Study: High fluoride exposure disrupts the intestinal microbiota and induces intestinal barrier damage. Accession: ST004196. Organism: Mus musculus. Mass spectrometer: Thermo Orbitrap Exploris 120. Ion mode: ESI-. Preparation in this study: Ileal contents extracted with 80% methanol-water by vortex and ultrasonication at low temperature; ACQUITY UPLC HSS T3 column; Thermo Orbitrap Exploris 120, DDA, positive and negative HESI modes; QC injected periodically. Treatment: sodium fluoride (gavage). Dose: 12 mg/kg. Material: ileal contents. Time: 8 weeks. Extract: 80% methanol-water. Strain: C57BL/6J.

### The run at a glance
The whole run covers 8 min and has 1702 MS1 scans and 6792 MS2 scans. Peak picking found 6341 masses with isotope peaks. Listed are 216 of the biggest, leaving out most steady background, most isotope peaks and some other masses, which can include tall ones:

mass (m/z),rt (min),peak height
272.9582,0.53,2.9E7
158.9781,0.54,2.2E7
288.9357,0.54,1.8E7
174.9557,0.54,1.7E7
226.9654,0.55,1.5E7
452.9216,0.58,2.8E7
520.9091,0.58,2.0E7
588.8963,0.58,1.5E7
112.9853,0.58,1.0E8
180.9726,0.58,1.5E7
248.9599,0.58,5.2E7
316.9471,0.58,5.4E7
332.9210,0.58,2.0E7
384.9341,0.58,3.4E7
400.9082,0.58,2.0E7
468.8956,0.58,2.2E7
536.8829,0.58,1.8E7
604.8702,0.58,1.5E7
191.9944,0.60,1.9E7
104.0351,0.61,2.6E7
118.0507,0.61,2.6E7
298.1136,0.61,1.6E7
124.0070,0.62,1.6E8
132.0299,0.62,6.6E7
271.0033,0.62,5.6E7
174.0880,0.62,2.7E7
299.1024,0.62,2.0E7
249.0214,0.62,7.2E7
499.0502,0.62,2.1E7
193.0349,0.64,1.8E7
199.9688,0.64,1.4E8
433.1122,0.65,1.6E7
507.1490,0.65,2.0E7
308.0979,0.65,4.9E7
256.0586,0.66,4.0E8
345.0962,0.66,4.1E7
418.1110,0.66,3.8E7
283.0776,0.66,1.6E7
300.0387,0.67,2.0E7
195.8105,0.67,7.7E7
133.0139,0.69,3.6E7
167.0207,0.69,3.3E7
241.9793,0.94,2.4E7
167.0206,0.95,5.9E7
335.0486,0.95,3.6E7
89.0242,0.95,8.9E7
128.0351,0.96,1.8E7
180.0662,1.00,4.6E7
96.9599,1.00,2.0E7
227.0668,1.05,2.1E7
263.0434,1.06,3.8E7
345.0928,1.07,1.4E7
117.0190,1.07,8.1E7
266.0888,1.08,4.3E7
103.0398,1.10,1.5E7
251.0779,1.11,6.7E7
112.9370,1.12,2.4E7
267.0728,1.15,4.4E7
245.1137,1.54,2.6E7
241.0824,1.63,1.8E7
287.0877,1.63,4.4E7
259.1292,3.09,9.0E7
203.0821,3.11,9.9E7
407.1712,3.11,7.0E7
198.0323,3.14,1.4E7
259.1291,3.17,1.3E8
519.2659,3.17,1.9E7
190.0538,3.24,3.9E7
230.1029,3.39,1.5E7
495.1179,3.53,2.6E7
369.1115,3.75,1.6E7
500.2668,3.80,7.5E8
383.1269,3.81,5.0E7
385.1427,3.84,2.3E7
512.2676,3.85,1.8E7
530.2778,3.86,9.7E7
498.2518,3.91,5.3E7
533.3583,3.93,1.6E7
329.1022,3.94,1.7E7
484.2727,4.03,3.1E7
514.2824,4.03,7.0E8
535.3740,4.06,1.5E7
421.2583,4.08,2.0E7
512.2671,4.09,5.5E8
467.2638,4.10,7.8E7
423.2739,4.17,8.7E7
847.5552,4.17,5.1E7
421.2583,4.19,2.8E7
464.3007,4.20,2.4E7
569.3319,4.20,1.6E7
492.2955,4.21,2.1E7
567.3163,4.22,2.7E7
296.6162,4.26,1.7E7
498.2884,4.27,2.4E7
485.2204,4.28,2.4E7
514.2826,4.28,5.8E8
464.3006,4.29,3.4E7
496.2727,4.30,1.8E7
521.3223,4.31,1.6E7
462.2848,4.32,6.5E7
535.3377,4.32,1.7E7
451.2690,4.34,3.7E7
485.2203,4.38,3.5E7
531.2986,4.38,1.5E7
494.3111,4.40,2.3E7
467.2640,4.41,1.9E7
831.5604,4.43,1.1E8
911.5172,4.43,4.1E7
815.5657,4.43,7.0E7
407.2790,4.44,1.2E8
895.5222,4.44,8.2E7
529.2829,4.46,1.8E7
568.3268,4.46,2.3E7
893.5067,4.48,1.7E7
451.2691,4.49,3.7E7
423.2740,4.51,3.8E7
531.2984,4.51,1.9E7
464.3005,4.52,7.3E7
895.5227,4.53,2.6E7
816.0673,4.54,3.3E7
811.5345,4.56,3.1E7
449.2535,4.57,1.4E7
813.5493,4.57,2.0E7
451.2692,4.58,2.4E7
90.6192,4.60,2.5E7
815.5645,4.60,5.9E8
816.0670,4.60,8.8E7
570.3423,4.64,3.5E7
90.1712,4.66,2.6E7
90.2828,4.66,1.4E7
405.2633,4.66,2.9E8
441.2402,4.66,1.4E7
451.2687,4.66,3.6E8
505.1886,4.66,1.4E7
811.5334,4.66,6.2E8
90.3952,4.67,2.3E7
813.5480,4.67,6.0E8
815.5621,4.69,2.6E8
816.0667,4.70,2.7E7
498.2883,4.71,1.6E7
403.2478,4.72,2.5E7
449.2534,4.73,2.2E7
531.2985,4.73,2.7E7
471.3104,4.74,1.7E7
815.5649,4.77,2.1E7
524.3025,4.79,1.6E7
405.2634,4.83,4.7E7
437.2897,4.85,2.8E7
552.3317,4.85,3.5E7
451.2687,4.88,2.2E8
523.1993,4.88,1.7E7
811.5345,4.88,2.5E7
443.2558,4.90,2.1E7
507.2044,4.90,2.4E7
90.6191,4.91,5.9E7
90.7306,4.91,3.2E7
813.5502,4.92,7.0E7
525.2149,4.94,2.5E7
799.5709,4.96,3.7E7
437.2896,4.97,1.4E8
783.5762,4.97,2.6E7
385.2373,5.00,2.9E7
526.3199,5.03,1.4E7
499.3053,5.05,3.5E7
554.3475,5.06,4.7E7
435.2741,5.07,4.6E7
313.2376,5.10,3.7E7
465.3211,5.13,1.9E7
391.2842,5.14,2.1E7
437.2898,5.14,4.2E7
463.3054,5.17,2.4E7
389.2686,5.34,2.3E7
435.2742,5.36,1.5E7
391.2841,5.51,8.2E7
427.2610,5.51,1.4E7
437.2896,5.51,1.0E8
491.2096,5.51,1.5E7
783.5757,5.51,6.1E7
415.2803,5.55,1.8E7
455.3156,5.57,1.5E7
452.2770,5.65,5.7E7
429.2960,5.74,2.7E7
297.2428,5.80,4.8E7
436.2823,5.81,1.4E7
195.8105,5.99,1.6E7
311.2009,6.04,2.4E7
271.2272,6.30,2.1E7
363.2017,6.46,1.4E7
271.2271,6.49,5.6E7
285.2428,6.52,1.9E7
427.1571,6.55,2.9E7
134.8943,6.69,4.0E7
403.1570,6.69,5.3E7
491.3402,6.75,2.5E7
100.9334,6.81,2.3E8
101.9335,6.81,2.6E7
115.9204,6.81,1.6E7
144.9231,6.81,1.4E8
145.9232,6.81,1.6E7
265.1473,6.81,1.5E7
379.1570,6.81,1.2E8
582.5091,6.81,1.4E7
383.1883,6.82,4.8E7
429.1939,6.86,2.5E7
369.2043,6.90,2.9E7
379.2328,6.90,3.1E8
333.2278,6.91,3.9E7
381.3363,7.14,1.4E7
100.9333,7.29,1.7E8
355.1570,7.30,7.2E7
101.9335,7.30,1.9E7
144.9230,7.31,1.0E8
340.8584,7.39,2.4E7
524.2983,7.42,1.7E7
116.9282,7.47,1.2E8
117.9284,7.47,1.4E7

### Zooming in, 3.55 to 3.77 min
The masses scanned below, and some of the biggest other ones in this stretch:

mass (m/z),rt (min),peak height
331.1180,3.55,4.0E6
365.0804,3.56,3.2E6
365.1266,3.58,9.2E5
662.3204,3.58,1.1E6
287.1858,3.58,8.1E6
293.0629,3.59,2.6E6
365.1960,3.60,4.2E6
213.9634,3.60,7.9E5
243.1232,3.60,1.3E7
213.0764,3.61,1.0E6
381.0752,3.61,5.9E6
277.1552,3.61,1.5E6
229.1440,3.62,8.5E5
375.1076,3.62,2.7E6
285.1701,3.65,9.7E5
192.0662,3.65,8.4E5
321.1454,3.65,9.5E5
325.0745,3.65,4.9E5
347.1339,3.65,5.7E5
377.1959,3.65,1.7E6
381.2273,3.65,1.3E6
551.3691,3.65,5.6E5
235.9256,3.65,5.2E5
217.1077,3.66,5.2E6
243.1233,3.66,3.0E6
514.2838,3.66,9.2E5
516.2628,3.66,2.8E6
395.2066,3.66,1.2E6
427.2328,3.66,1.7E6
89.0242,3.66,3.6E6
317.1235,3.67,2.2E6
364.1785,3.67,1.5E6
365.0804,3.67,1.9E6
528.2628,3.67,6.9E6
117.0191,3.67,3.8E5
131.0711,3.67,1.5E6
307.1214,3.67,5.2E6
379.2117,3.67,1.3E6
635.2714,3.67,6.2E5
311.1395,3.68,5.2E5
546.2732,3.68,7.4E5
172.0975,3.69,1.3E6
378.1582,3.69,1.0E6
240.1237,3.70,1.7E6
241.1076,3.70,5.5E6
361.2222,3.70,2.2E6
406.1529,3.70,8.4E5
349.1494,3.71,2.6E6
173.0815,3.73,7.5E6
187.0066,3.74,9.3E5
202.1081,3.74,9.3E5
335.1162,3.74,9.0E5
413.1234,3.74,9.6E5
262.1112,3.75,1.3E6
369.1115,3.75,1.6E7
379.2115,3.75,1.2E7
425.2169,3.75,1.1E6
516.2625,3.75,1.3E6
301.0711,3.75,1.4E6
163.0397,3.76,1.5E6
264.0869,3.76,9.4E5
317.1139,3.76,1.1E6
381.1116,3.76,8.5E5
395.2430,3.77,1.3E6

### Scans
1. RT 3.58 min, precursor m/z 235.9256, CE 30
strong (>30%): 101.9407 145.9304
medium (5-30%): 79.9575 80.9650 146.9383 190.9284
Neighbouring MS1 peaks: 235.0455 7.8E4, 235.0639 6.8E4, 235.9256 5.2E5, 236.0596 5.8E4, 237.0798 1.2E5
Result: Reads as inorganic or metal-containing ion. This scan alone may not settle the call.

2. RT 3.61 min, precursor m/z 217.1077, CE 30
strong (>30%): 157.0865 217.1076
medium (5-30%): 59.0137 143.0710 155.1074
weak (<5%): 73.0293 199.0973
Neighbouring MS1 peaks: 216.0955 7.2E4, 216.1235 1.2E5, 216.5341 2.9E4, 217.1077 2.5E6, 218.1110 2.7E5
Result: Ion formula C10H17O5-; adduct and structure open.
Fragment ions: 59.0137 C2H3O2- (C8H14O3 lost); 143.0710 C7H11O3- (C3H6O2 lost); 155.1074 C9H15O2- (CH2O3 lost); 157.0865 C8H13O3- (C2H4O2 lost); 217.1076 C10H17O5- (precursor)

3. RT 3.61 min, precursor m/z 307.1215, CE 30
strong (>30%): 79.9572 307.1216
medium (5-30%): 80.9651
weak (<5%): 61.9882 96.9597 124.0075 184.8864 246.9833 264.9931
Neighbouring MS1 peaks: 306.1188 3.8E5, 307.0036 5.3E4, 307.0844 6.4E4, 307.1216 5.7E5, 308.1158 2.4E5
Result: Likely formula C13H24O6S ([M-H]-, ion C13H23O6S-). This scan alone may not settle the call.
Fragment ions: 80.9651 HO3S-; 96.9597 HO4S-; 307.1216 C13H23O6S- (precursor)

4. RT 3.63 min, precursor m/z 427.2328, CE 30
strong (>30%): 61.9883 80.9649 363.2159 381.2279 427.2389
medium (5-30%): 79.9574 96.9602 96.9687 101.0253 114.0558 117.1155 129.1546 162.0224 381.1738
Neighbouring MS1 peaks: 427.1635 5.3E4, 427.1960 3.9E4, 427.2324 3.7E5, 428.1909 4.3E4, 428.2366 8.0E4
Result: Losses from the precursor: CH2O2 to 381.2279, CH2O2 + H2O to 363.2159.

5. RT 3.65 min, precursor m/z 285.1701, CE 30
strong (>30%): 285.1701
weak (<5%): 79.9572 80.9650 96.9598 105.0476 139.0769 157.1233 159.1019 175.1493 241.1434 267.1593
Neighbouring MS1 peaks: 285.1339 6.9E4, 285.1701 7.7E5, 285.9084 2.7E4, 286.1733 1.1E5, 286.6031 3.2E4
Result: Ion formula C15H25O5-; adduct and structure open.
Fragment ions: 139.0769 C8H11O2- (C7H14O3 lost); 157.1233 C9H17O2- (C6H8O3 lost); 159.1019 C8H15O3- (C7H10O2 lost); 175.1493 C13H19- (C2H6O5 lost); 241.1434 C13H21O4- (C2H4O lost); 267.1593 C15H23O4- (H2O lost); 285.1701 C15H25O5- (precursor)

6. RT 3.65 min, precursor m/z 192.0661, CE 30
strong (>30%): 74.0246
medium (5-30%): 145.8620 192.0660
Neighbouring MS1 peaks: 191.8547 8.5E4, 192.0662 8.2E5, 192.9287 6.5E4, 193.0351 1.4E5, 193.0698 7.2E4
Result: Ion formula probably C10H10NO3-.
Fragment ions: 74.0246 C2H4NO2- (C8H6O lost); 192.0660 C10H10NO3- (precursor)
Ranked candidates for C10H11NO3 [M-H]-: Phenylacetylglycine, O=C(O)CNC(=O)Cc1ccccc1 (14%); other (86%)

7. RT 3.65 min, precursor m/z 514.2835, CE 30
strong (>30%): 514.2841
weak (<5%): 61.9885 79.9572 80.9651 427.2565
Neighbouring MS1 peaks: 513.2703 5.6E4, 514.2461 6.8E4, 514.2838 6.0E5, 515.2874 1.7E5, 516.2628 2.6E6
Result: Ion formula probably C26H44NO7S-. Likely class: Steroids and steroid derivatives.
Fragment ions: 80.9651 HO3S-; 427.2565 C22H37NO7-•; 514.2841 C26H44NO7S- (precursor)

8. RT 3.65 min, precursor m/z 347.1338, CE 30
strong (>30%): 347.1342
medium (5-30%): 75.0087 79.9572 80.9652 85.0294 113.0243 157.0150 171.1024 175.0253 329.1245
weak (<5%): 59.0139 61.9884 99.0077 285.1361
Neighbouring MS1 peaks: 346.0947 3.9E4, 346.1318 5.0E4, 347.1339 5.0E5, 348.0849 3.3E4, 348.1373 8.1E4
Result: Ion formula C15H23O9-; adduct and structure open.
Fragment ions: 59.0139 C2H3O2-; 75.0087 C2H3O3-; 85.0294 C4H5O2-; 99.0077 C4H3O3-; 113.0243 C5H5O3-; 171.1024 C9H15O3- (C6H8O6 lost); 175.0253 C6H7O6- (C9H16O3 lost); 347.1342 C15H23O9- (precursor)

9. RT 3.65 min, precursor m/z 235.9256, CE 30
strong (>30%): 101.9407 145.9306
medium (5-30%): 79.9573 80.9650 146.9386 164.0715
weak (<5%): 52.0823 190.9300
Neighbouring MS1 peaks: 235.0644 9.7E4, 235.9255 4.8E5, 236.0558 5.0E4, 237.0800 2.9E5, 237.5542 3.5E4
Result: Reads as inorganic or metal-containing ion.

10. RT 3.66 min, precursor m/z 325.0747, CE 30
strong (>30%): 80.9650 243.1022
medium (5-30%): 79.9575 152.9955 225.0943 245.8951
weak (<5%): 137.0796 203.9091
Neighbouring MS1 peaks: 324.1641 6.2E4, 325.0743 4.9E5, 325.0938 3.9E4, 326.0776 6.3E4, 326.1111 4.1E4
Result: Candidate ion formulas, none certain: C15H17O6S- 0.39.

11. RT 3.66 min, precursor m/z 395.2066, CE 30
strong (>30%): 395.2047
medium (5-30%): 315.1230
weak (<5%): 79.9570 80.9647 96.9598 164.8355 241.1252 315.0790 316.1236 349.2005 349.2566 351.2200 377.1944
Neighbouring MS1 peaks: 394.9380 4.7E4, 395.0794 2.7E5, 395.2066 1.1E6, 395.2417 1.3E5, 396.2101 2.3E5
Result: Ion formula probably C21H31O7-.
Fragment ions: 315.1230 C18H19O5-; 349.2005 C20H29O5- (CH2O2 lost); 395.2047 C21H31O7- (precursor)

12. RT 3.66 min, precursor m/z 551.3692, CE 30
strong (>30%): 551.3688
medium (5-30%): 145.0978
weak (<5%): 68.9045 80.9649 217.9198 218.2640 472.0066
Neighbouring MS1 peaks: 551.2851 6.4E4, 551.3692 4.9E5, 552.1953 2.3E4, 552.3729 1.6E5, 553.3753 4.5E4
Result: Candidate ion formulas, none certain: C30H51N2O7- 0.21.

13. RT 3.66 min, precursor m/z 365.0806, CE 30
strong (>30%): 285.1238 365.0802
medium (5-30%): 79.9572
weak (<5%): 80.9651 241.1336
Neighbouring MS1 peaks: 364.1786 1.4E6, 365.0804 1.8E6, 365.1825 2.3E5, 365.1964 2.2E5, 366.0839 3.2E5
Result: Likely formula C16H18N2O6S ([M-H]-, ion C16H17N2O6S-).
Fragment ions: 285.1238 C16H17N2O3- (SO3 lost); 365.0802 C16H17N2O6S- (precursor)

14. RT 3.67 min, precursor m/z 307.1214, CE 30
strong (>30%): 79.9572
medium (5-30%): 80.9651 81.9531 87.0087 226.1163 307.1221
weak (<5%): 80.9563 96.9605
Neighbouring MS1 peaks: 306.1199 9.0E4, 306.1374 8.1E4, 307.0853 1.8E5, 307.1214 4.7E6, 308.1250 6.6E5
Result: Ion formula probably C13H23O6S-.
Fragment ions: 80.9651 HO3S-; 87.0087 C3H3O3-; 307.1221 C13H23O6S- (precursor)

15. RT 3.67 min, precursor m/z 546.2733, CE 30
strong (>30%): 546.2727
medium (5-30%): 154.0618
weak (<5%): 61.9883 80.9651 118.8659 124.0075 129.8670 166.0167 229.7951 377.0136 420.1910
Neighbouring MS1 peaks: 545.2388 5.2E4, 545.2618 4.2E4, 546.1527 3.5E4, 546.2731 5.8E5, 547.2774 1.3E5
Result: Ion formula probably C26H44NO9S-. Another ion of the same compound would help confirm this.

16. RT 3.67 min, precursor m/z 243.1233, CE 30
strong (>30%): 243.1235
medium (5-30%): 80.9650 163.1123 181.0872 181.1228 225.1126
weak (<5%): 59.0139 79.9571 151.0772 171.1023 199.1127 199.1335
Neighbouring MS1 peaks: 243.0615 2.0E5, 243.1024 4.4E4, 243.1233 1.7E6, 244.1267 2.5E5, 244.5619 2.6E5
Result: Likely formula C12H20O5 ([M-H]-, ion C12H19O5-).
Fragment ions: 59.0139 C2H3O2- (C10H16O3 lost); 163.1123 C11H15O- (CH4O4 lost); 171.1023 C9H15O3- (C3H4O2 lost); 181.0872 C10H13O3- (C2H6O2 lost); 181.1228 C11H17O2- (CH2O3 lost); 199.1335 C11H19O3- (CO2 lost); 225.1126 C12H17O4- (H2O lost); 243.1235 C12H19O5- (precursor)

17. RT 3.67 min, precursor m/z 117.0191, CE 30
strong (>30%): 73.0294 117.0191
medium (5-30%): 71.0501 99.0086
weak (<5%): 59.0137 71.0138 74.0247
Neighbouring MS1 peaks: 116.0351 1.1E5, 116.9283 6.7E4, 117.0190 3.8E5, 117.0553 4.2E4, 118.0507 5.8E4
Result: Ion formula C4H5O4-; adduct and structure open.
Fragment ions: 59.0137 C2H3O2- (C2H2O2 lost); 73.0294 C3H5O2- (CO2 lost); 99.0086 C4H3O3- (H2O lost); 117.0191 C4H5O4- (precursor)

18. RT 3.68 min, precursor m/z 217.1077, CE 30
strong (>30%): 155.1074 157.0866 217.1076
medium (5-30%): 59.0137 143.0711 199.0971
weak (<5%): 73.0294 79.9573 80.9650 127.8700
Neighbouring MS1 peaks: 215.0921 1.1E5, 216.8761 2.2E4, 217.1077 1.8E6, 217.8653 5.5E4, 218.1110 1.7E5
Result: Ion formula C10H17O5-; adduct and structure open.
Fragment ions: 59.0137 C2H3O2- (C8H14O3 lost); 143.0711 C7H11O3- (C3H6O2 lost); 155.1074 C9H15O2- (CH2O3 lost); 157.0866 C8H13O3- (C2H4O2 lost); 199.0971 C10H15O4- (H2O lost); 217.1076 C10H17O5- (precursor)

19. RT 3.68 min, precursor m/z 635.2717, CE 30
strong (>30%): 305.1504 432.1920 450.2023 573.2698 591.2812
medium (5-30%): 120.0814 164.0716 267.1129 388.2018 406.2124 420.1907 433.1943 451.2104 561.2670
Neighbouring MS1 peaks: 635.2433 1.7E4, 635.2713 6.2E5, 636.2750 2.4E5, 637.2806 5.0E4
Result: Losses from the precursor: CO2 to 591.2812, C8H13NO5 to 432.1920.

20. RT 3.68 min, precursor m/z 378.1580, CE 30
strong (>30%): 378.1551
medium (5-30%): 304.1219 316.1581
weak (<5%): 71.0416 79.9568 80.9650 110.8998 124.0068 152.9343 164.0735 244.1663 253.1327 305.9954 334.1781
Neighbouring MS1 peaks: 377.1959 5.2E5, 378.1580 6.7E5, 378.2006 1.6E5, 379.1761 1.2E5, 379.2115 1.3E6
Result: Candidate ion formulas, none certain: C16H28NO7S- 0.24; C18H25N3O4P- 0.22.

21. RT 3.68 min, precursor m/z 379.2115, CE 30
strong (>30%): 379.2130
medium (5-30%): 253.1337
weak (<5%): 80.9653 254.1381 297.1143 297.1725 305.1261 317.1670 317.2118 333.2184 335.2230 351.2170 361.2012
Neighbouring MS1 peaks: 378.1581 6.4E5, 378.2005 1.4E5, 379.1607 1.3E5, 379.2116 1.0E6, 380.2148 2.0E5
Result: Ion formula probably C21H31O6-. This scan alone may not settle the call.

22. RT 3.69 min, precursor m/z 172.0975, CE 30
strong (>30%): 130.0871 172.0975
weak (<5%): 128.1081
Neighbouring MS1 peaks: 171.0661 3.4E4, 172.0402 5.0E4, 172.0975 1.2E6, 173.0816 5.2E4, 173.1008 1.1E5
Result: Likely formula C8H15NO3 ([M-H]-, ion C8H14NO3-). Likely class: Carboxylic acids and derivatives.
Fragment ions: 130.0871 C6H12NO2- (C2H2O lost); 172.0975 C8H14NO3- (precursor)
Ranked candidates for C8H15NO3 [M-H]-: N-acetyl-l-leucine, CC(=O)NC(CC(C)C)C(=O)O (31%); N-Acetyl-allo-isoleucine, CCC(C)C(NC(C)=O)C(=O)O (7%); N-acetyl-d-norleucine, CCCCC(NC(C)=O)C(=O)O (4%); other (58%)

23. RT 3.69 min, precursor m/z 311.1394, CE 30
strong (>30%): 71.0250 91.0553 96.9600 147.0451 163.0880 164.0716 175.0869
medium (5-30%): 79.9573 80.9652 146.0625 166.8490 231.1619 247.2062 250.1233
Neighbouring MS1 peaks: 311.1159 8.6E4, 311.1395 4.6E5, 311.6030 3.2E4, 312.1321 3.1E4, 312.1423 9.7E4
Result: Candidate ion formulas, none certain: C18H19N2O3- 0.91. If right, neutral C18H20N2O3, [M-H]-. Assuming C18H19N2O3-: fragment formulas: 250.1233 C17H16NO-, 175.0869 C10H11N2O-, 164.0716 C9H10NO2-, 163.0880 C9H11N2O-, 147.0451 C9H7O2-, 91.0553 C7H7-, 71.0250 C2H3N2O-.

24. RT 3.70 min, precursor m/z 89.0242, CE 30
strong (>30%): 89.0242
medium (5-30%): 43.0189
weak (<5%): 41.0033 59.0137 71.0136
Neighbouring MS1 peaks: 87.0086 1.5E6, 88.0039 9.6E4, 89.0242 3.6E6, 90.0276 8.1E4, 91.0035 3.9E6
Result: Ion formula C3H5O3-; adduct and structure open.
Fragment ions: 41.0033 C2HO- (CH4O2 lost); 43.0189 C2H3O- (CH2O2 lost); 59.0137 C2H3O2- (CH2O lost); 71.0136 C3H3O2- (H2O lost); 89.0242 C3H5O3- (precursor)

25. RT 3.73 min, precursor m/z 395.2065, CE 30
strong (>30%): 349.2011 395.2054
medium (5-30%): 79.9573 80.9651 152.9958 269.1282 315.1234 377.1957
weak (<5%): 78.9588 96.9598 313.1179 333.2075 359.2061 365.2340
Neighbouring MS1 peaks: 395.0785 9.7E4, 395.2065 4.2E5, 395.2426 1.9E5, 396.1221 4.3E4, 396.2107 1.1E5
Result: Ion formula probably C21H31O7-.
Fragment ions: 315.1234 C18H19O5-; 349.2011 C20H29O5- (CH2O2 lost); 377.1957 C21H29O6- (H2O lost); 395.2054 C21H31O7- (precursor)

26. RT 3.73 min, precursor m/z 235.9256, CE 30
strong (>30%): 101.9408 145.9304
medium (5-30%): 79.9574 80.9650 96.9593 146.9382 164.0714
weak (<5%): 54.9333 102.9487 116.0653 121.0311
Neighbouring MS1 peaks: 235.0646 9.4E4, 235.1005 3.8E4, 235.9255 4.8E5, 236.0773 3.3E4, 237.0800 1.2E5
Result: Reads as inorganic or metal-containing ion.

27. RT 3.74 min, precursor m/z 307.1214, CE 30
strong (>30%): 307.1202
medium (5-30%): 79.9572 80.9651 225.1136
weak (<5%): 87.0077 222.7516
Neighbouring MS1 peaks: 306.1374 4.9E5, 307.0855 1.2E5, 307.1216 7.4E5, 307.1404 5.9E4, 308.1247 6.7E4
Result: Likely formula C13H24O6S ([M-H]-, ion C13H23O6S-).
Fragment ions: 80.9651 HO3S-; 87.0077 C3H3O3-; 225.1136 C12H17O4-; 307.1202 C13H23O6S- (precursor)

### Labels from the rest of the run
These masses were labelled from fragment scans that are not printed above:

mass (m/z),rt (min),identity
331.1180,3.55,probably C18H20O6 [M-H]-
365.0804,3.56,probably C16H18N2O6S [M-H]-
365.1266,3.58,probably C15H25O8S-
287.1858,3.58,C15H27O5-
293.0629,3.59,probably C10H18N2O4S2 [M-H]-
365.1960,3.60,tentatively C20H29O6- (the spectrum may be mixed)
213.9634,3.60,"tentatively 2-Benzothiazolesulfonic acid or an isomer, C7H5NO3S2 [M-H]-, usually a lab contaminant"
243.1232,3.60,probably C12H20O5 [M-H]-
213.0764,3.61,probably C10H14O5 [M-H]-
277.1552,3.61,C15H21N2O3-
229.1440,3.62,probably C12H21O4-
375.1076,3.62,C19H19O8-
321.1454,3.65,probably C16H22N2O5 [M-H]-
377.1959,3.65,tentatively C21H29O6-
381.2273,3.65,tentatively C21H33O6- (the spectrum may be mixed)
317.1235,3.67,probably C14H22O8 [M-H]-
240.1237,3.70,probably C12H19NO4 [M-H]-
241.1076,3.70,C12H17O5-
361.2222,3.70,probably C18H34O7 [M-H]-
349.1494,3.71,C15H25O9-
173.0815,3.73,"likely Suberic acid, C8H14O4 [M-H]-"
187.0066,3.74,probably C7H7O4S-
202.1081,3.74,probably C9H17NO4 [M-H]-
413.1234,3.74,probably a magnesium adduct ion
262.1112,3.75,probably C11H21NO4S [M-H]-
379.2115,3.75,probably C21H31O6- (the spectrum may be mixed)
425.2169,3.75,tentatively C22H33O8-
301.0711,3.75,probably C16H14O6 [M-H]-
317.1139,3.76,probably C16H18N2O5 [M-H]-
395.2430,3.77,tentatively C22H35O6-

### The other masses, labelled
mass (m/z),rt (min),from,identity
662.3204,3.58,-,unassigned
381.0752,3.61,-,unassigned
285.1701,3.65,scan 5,C15H25O5-
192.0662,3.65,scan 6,tentatively C10H10NO3-
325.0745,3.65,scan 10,unassigned
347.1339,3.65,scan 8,C15H23O9-
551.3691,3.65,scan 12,unassigned
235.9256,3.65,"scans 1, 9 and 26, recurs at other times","probably an inorganic or metal-containing ion (perhaps background, or a peak's tail)"
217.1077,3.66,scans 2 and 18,C10H17O5-
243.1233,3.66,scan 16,probably C12H20O5 [M-H]-
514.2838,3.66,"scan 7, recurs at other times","tentatively C26H44NO7S- (perhaps background, or a peak's tail)"
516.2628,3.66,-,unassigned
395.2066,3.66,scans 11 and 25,tentatively C21H31O7-
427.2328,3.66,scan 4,unassigned
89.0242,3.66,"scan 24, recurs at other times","C3H5O3- (perhaps background, or a peak's tail)"
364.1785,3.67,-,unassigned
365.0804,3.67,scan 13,probably C16H18N2O6S [M-H]-
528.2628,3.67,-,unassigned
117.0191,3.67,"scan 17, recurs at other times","C4H5O4- (perhaps background, or a peak's tail)"
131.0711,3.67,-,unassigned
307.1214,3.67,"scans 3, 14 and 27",probably C13H24O6S [M-H]-
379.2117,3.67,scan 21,tentatively C21H31O6-
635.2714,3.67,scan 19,unassigned
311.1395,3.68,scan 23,unassigned
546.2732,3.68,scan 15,tentatively C26H44NO9S-
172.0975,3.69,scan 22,probably C8H15NO3 [M-H]-
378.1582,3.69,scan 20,unassigned
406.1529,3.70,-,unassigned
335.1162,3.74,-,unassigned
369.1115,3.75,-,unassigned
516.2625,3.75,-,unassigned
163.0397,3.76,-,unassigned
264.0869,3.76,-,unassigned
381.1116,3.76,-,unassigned